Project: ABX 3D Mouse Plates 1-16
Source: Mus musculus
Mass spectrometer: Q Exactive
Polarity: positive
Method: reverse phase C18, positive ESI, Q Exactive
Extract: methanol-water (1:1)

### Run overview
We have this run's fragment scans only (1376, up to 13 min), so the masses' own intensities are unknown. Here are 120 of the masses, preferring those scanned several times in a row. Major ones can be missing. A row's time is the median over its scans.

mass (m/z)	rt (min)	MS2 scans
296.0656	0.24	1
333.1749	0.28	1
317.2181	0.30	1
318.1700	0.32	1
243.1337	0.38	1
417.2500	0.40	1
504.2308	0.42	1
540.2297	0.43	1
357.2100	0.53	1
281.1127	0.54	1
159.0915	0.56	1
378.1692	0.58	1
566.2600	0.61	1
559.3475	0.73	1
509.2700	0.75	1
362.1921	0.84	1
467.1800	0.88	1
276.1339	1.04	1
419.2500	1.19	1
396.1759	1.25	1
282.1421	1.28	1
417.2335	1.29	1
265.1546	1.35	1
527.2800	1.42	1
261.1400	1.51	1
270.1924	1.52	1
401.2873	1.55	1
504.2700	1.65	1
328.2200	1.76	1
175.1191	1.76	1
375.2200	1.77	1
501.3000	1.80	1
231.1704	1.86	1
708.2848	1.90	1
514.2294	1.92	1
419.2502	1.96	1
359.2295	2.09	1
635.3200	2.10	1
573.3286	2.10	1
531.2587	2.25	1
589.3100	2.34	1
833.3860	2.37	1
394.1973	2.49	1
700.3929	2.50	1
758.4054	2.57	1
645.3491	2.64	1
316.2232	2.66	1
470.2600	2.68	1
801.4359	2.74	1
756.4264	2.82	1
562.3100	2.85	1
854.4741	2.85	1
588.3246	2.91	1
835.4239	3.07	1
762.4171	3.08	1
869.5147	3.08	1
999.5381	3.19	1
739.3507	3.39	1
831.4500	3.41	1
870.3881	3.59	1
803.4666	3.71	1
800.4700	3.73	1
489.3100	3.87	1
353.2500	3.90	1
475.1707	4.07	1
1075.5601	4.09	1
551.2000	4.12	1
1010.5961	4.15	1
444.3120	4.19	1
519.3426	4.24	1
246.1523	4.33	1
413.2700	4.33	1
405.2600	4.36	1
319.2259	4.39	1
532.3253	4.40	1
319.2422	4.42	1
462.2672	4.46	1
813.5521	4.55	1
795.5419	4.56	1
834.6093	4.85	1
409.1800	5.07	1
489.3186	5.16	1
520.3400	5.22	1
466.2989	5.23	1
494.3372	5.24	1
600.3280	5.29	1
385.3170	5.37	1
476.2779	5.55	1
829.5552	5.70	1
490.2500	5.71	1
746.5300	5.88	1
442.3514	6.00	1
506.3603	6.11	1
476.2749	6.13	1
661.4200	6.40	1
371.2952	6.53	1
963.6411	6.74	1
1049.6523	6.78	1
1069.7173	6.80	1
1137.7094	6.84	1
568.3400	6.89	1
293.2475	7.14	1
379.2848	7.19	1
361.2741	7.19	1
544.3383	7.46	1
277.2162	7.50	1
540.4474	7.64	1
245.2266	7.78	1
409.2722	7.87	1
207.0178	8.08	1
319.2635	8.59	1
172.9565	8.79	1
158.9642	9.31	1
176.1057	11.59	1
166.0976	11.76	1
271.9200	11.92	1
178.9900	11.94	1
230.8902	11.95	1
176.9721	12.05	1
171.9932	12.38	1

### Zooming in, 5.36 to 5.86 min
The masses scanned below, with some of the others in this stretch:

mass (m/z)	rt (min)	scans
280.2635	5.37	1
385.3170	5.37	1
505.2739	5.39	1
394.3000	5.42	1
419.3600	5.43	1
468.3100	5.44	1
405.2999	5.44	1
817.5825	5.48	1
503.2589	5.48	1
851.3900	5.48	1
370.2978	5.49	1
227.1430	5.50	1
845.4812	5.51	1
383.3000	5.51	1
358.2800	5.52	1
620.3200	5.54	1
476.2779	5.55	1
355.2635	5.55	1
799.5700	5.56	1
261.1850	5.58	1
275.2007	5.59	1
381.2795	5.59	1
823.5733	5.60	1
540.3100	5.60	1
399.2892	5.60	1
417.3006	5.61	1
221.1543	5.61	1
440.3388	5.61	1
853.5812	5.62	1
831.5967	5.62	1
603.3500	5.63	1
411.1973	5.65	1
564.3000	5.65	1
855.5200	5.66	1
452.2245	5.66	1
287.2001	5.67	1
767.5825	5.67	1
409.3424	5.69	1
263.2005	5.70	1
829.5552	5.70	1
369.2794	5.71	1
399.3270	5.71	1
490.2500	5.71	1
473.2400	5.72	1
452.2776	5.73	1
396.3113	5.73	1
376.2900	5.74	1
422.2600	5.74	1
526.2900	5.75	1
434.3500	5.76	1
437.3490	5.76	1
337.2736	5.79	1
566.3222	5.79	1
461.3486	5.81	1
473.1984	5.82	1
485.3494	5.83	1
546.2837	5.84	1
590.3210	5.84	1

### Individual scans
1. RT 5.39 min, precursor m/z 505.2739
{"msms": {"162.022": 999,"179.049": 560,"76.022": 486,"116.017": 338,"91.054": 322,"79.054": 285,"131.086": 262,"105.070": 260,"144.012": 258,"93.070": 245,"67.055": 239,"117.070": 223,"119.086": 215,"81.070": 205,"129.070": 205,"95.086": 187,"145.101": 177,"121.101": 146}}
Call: Best ion formula, uncertain: C27H41N2O5S+. Confidence 0.64.
Peak assignments:
  m/z 67.055 C5H7+
  m/z 76.022 C2H6NS+
  m/z 79.054 C6H7+
  m/z 81.070 C6H9+
  m/z 91.054 C7H7+
  m/z 93.070 C7H9+
  m/z 95.086 C7H11+
  m/z 105.070 C8H9+
  m/z 116.017 C4H6NOS+
  m/z 117.070 C9H9+
  m/z 119.086 C9H11+
  m/z 121.101 C9H13+
  m/z 129.070 C10H9+
  m/z 131.086 C10H11+
  m/z 144.012 C5H6NO2S+
  m/z 145.101 C11H13+
  m/z 162.022 C5H8NO3S+

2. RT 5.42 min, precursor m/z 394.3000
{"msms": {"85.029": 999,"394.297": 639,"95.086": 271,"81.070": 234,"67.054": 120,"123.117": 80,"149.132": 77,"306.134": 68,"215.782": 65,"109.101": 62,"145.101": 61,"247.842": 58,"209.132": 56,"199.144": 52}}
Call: Small ions: 149.132 C11H17+, 145.101 C11H13+, 123.117 C9H15+, 109.101 C8H13+, 95.086 C7H11+, 85.029 C4H5O2+, 81.070 C6H9+, 67.054 C5H7+. Formula: undetermined. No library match.

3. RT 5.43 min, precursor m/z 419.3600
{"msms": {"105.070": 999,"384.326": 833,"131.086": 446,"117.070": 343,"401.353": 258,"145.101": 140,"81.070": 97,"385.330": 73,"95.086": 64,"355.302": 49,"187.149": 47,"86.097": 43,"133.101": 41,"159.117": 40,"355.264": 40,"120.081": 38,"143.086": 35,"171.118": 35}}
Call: Small ions: 145.101 C11H13+, 131.086 C10H11+, 117.070 C9H9+, 105.070 C8H9+, 95.086 C7H11+, 81.070 C6H9+. Formula: undetermined. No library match.

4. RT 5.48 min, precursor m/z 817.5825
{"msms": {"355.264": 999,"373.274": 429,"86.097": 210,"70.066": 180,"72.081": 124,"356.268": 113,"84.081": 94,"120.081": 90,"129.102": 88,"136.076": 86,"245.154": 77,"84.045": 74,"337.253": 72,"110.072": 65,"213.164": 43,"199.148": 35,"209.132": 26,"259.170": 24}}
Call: Small ions: 136.076 C8H10NO+, 120.081 C8H10N+, 110.072 C5H8N3+, 86.097 C5H12N+, 84.081 C5H10N+, 84.045 C4H6NO+, 72.081 C4H10N+, 70.066 C4H8N+. Commonly read as 86.097 (leucine or isoleucine immonium), 70.066 (proline immonium), though other structures fit. Formula: undetermined. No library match.

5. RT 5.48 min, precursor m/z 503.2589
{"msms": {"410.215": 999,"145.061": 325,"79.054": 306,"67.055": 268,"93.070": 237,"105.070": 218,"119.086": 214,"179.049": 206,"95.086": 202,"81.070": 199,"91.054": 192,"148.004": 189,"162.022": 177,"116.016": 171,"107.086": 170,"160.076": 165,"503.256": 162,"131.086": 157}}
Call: Small ions: 145.061 C5H9N2O3+, 131.086 C10H11+, 119.086 C9H11+, 107.086 C8H11+, 105.070 C8H9+, 95.086 C7H11+, 93.070 C7H9+, 91.054 C7H7+, 81.070 C6H9+, 79.054 C6H7+, 67.055 C5H7+. Commonly read as 91.054 (benzyl or tropylium), though other structures fit. Formula: undetermined. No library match.

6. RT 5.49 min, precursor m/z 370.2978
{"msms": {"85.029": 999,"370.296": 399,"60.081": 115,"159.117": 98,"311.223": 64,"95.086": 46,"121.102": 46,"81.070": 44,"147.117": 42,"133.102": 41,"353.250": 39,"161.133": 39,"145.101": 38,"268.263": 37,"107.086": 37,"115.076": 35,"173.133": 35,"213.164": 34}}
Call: Small ions: 159.117 C12H15+, 85.029 C4H5O2+, 60.081 C3H10N+. Commonly read as 85.029 (the acylcarnitine marker), though other structures fit. Formula: undetermined. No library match.

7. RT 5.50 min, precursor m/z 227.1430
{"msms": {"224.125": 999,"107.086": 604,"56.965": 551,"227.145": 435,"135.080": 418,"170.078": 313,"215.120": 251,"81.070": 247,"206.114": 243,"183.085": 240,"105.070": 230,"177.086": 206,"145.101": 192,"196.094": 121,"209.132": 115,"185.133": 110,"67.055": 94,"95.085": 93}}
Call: The ion is C16H19O+. This scan alone may not settle the call.

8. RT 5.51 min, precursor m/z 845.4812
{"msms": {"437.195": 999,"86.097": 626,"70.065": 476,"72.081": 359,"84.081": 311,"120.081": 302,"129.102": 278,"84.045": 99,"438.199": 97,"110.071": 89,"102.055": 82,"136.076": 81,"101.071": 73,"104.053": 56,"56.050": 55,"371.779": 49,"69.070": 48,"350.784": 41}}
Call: Small ions: 136.076 C8H10NO+, 120.081 C8H10N+, 110.071 C5H8N3+, 102.055 C4H8NO2+, 101.071 C4H9N2O+, 86.097 C5H12N+, 84.081 C5H10N+, 84.045 C4H6NO+, 72.081 C4H10N+, 70.065 C4H8N+, 56.050 C3H6N+. Commonly read as 120.081 (phenylalanine immonium), 86.097 (leucine or isoleucine immonium), 84.081 (lysine or pipecolate immonium), though other structures fit. Formula: undetermined. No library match.

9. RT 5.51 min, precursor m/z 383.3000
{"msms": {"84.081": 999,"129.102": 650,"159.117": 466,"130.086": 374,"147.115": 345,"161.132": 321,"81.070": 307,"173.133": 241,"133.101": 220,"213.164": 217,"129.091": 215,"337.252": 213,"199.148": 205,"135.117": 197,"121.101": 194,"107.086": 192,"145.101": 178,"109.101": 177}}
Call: Small ions: 173.133 C13H17+, 161.132 C12H17+, 159.117 C12H15+, 145.101 C11H13+, 135.117 C10H15+, 133.101 C10H13+, 130.086 C6H12NO2+, 121.101 C9H13+, 109.101 C8H13+, 107.086 C8H11+, 84.081 C5H10N+, 81.070 C6H9+. Commonly read as 84.081 (lysine or pipecolate immonium), though other structures fit. Formula: undetermined. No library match.

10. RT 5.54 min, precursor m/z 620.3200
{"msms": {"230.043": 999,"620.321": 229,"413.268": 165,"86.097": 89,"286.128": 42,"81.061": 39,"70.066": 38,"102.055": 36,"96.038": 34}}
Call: Candidate ion formulas, none certain: C29H51NO11P+, score 0.73; C34H47NNaO8+, score 0.14. The first would be C29H50NO11P as [M+H]+. Assuming C29H51NO11P+: assigned ions: 286.128 C13H20NO6+, 230.043 C5H13NO7P+, 86.097 C5H12N+. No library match.

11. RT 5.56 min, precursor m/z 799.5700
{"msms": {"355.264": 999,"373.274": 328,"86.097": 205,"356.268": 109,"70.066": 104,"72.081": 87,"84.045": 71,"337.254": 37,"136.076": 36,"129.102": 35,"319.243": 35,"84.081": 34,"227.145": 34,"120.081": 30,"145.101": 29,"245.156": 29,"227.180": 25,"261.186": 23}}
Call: Small ions: 86.097 C5H12N+, 84.045 C4H6NO+, 72.081 C4H10N+, 70.066 C4H8N+. Commonly read as 86.097 (leucine or isoleucine immonium), though other structures fit. Formula: undetermined. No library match.

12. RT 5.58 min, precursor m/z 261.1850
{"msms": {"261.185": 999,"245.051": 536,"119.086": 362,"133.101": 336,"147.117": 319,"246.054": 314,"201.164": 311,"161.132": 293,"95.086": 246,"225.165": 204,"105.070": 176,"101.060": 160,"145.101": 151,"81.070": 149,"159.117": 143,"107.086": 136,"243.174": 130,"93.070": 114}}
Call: The ion is C17H25O2+. Confidence 1.00.
Peak assignments:
  m/z 81.070 C6H9+ (C11H16O2 lost)
  m/z 93.070 C7H9+ (C10H16O2 lost)
  m/z 95.086 C7H11+ (C10H14O2 lost)
  m/z 101.060 C5H9O2+ (C12H16 lost)
  m/z 105.070 C8H9+ (C9H16O2 lost)
  m/z 107.086 C8H11+ (C9H14O2 lost)
  m/z 119.086 C9H11+ (C8H14O2 lost)
  m/z 133.101 C10H13+ (C7H12O2 lost)
  m/z 145.101 C11H13+ (C6H12O2 lost)
  m/z 147.117 C11H15+ (C6H10O2 lost)
  m/z 159.117 C12H15+ (C5H10O2 lost)
  m/z 161.132 C12H17+ (C5H8O2 lost)
  m/z 201.164 C15H21+ (C2H4O2 lost)
  m/z 225.165 C17H21+ (2 H2O lost)
  m/z 243.174 C17H23O+ (H2O lost)
  m/z 261.185 precursor

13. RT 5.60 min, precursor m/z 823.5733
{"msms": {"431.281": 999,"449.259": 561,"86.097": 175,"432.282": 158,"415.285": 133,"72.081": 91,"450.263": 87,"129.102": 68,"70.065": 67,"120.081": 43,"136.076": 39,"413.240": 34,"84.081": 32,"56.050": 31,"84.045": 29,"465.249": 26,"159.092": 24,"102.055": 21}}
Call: Small ions: 86.097 C5H12N+, 72.081 C4H10N+, 70.065 C4H8N+. Commonly read as 86.097 (leucine or isoleucine immonium), though other structures fit. Formula: undetermined. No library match.

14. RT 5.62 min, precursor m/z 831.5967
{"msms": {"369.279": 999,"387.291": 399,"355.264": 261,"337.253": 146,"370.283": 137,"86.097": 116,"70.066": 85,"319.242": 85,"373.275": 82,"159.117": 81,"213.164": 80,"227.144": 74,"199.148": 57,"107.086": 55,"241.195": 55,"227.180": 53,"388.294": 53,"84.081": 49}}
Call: Small ions: 159.117 C12H15+, 107.086 C8H11+, 86.097 C5H12N+, 70.066 C4H8N+. Formula: undetermined. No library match.

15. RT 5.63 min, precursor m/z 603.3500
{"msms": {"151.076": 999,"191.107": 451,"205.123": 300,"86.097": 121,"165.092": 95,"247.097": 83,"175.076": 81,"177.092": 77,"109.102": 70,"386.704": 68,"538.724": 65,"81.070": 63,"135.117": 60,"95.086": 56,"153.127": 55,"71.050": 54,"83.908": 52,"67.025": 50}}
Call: Small ions: 165.092 C10H13O2+, 151.076 C9H11O2+, 135.117 C10H15+, 109.102 C8H13+, 95.086 C7H11+, 86.097 C5H12N+, 81.070 C6H9+, 71.050 C4H7O+. Formula: undetermined. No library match.

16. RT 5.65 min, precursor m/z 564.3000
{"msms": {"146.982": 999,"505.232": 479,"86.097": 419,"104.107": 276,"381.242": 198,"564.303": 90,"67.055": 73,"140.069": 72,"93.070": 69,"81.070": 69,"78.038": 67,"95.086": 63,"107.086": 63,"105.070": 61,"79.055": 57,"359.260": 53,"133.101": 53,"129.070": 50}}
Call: Small ions: 133.101 C10H13+, 107.086 C8H11+, 105.070 C8H9+, 104.107 C5H14NO+, 95.086 C7H11+, 93.070 C7H9+, 86.097 C5H12N+, 81.070 C6H9+, 79.055 C6H7+, 67.055 C5H7+. Commonly read as 104.107 (choline), 86.097 (leucine or isoleucine immonium), though other structures fit. Formula: undetermined. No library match.

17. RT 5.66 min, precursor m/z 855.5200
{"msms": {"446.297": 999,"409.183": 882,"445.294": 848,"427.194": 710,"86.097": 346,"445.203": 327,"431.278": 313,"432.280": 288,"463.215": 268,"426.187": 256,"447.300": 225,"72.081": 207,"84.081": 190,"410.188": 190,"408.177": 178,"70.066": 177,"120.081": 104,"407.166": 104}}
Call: Small ions: 120.081 C8H10N+, 86.097 C5H12N+, 84.081 C5H10N+, 72.081 C4H10N+, 70.066 C4H8N+. Commonly read as 86.097 (leucine or isoleucine immonium), 84.081 (lysine or pipecolate immonium), 70.066 (proline immonium), though other structures fit. Formula: undetermined. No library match.

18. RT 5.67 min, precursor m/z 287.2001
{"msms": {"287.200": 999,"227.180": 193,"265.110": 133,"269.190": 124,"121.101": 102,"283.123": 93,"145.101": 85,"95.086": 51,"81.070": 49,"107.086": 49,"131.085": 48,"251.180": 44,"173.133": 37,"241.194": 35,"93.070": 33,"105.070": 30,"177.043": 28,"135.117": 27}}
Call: Precursor loses H2O to 269.190, 2 H2O to 251.180, CH2O2 to 241.194, C2H4O2 to 227.180. Small ions: 173.133 C13H17+, 145.101 C11H13+, 135.117 C10H15+, 131.085 C10H11+, 121.101 C9H13+, 107.086 C8H11+, 105.070 C8H9+, 95.086 C7H11+, 93.070 C7H9+, 81.070 C6H9+. Formula: undetermined. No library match.

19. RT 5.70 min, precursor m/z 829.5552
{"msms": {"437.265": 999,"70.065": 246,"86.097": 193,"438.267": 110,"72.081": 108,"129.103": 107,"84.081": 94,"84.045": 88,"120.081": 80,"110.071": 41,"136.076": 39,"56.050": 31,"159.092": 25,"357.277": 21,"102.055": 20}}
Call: Small ions: 120.081 C8H10N+, 86.097 C5H12N+, 84.081 C5H10N+, 84.045 C4H6NO+, 72.081 C4H10N+, 70.065 C4H8N+. Commonly read as 86.097 (leucine or isoleucine immonium), 70.065 (proline immonium), though other structures fit. Formula: undetermined. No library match.

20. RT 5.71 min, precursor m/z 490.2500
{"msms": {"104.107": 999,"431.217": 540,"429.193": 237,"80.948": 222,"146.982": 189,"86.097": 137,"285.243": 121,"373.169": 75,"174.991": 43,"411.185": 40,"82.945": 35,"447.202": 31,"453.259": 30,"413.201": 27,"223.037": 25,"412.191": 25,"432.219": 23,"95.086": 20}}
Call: Small ions: 104.107 C5H14NO+, 86.097 C5H12N+. Commonly read as 104.107 (choline), though other structures fit. Formula: undetermined. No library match.

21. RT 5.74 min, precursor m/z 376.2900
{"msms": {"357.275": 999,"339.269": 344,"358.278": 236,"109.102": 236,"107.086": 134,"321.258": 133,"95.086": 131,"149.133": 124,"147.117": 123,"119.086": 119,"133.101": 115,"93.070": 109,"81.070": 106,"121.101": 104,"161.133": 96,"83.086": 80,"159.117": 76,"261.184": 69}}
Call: Small ions: 159.117 C12H15+, 149.133 C11H17+, 147.117 C11H15+, 133.101 C10H13+, 121.101 C9H13+, 119.086 C9H11+, 109.102 C8H13+, 107.086 C8H11+, 95.086 C7H11+, 93.070 C7H9+, 83.086 C6H11+, 81.070 C6H9+. Formula: undetermined. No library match.

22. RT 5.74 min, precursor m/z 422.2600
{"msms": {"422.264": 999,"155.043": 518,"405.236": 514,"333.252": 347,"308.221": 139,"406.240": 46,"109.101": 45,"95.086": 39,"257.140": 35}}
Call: Tentatively CCCCCCCCCCCCCC(=O)NCC(=O)NC(CC(N)=O)C(=O)O or a related isomer (C20H37N3O5, [M+Na]+). Confidence 0.51. Likely class: Carboxylic acids and derivatives.
Peak assignments:
  m/z 95.086 C7H11+
  m/z 109.101 C8H13+
  m/z 155.043 C4H8N2NaO3+
  m/z 308.221 C16H31NNaO3+ (C4H6N2O2 lost)
  m/z 333.252 C18H34N2NaO2+ (C2H3NO3 lost)
  m/z 405.236 C20H34N2NaO5+ (NH3 lost)
  m/z 422.264 precursor
Chance of each structure for C20H37N3O5 [M+Na]+:
  CCCCCCCCCCCCCC(=O)NCC(=O)NC(CC(N)=O)C(=O)O, p=21%
  none of these, p=79%

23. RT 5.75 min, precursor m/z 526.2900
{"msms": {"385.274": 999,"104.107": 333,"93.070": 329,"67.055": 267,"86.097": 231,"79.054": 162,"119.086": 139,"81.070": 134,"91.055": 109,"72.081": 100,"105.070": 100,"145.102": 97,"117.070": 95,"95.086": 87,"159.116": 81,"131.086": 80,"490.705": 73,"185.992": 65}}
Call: Likely the lipid LPE 22:6 (C27H44NO7P, [M+H]+). Confidence 0.73.
Peak assignments:
  m/z 67.055 C5H7+
  m/z 72.081 C4H10N+
  m/z 79.054 C6H7+
  m/z 81.070 C6H9+
  m/z 86.097 C5H12N+
  m/z 91.055 C7H7+
  m/z 93.070 C7H9+
  m/z 95.086 C7H11+
  m/z 104.107 C5H14NO+
  m/z 105.070 C8H9+
  m/z 117.070 C9H9+
  m/z 119.086 C9H11+
  m/z 131.086 C10H11+
  m/z 145.102 C11H13+
  m/z 385.274 C25H37O3+ (C2H8NO4P lost)

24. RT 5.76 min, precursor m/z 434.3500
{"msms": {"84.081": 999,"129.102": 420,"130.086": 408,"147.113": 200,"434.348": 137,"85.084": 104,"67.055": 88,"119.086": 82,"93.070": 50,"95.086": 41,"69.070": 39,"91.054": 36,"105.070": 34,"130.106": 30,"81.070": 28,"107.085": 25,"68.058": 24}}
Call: Small ions: 147.113 C6H15N2O2+, 130.086 C6H12NO2+, 119.086 C9H11+, 93.070 C7H9+, 84.081 C5H10N+, 67.055 C5H7+. Commonly read as 84.081 (lysine or pipecolate immonium), though other structures fit. Candidate ion formulas, none certain: C24H44N5O2+, score 0.10. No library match.

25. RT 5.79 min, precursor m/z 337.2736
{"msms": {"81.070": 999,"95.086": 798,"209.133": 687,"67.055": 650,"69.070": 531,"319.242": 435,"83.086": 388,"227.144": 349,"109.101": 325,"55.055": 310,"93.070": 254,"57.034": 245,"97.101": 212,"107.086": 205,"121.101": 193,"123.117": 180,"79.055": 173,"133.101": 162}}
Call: Small ions: 133.101 C10H13+, 123.117 C9H15+, 121.101 C9H13+, 109.101 C8H13+, 107.086 C8H11+, 97.101 C7H13+, 95.086 C7H11+, 93.070 C7H9+, 83.086 C6H11+, 81.070 C6H9+, 79.055 C6H7+, 69.070 C5H9+, 67.055 C5H7+, 57.034 C3H5O+, 55.055 C4H7+. Formula: undetermined. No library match.

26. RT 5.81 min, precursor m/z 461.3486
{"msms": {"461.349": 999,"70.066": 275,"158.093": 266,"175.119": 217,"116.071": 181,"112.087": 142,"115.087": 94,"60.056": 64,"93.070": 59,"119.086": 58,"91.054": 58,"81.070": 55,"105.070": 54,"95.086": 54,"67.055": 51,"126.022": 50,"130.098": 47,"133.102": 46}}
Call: Likely the lipid FA 20:4 amide of arginine (C26H44N4O3, [M+H]+). Confidence 0.79.
Peak assignments:
  m/z 67.055 C5H7+
  m/z 70.066 C4H8N+
  m/z 81.070 C6H9+
  m/z 91.054 C7H7+
  m/z 93.070 C7H9+
  m/z 95.086 C7H11+
  m/z 105.070 C8H9+
  m/z 112.087 C5H10N3+
  m/z 115.087 C5H11N2O+
  m/z 116.071 C5H10NO2+
  m/z 119.086 C9H11+
  m/z 130.098 C5H12N3O+
  m/z 133.102 C10H13+
  m/z 158.093 C6H12N3O2+
  m/z 175.119 C6H15N4O2+
  m/z 461.349 precursor

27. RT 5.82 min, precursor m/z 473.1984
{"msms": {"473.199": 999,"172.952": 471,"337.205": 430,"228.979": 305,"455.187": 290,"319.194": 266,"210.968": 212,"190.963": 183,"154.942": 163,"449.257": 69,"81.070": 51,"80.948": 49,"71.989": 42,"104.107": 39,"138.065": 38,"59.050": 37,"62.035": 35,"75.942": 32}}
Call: Small ions: 104.107 C5H14NO+, 81.070 C6H9+, 59.050 C3H7O+. Formula: undetermined. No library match.

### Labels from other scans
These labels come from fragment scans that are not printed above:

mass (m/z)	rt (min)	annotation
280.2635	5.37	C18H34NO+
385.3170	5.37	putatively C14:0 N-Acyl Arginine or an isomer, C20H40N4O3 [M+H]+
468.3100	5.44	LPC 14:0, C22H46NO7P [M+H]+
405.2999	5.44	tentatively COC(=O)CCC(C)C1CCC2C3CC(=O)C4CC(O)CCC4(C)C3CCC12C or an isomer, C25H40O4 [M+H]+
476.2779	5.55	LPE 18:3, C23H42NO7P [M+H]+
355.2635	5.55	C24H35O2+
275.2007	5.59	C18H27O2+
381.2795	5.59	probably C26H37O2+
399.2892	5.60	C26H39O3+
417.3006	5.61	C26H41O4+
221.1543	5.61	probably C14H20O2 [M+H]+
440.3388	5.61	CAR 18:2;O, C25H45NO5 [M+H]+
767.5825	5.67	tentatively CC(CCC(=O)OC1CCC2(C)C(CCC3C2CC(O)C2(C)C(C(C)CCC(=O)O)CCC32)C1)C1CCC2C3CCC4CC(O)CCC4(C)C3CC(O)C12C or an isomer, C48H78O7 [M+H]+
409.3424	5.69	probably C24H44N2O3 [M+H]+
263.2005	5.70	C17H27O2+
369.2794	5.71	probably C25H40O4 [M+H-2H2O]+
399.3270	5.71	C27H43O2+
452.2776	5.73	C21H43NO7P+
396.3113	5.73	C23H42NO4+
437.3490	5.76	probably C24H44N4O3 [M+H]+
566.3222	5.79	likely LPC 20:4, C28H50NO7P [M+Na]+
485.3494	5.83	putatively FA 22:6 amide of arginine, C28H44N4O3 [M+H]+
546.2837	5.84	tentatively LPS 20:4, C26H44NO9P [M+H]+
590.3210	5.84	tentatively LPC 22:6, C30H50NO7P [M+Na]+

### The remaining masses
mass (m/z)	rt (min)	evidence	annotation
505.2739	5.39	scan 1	tentatively C27H41N2O5S+
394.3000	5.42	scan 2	unlabelled
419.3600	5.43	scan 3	unlabelled
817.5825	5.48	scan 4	unlabelled
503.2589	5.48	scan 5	unlabelled
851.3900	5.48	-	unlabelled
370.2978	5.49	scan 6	unlabelled
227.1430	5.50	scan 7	probably C16H19O+
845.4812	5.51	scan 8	unlabelled
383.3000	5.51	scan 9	unlabelled
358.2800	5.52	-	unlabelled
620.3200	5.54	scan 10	unlabelled
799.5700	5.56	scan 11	unlabelled
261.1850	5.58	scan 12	C17H25O2+
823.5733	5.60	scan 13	unlabelled
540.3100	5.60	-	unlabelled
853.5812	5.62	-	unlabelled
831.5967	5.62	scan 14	unlabelled
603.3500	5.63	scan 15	unlabelled
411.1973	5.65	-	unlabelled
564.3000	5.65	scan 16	unlabelled
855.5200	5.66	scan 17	unlabelled
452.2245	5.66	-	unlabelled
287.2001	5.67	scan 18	unlabelled
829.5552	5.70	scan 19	unlabelled
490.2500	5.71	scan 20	unlabelled
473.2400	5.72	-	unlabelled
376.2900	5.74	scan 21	unlabelled
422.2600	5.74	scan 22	tentatively CCCCCCCCCCCCCC(=O)NCC(=O)NC(CC(N)=O)C(=O)O or an isomer, C20H37N3O5 [M+Na]+
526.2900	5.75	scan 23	likely LPE 22:6, C27H44NO7P [M+H]+
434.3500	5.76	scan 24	unlabelled
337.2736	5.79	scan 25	unlabelled
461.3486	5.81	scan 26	likely FA 20:4 amide of arginine, C26H44N4O3 [M+H]+
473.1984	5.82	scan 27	unlabelled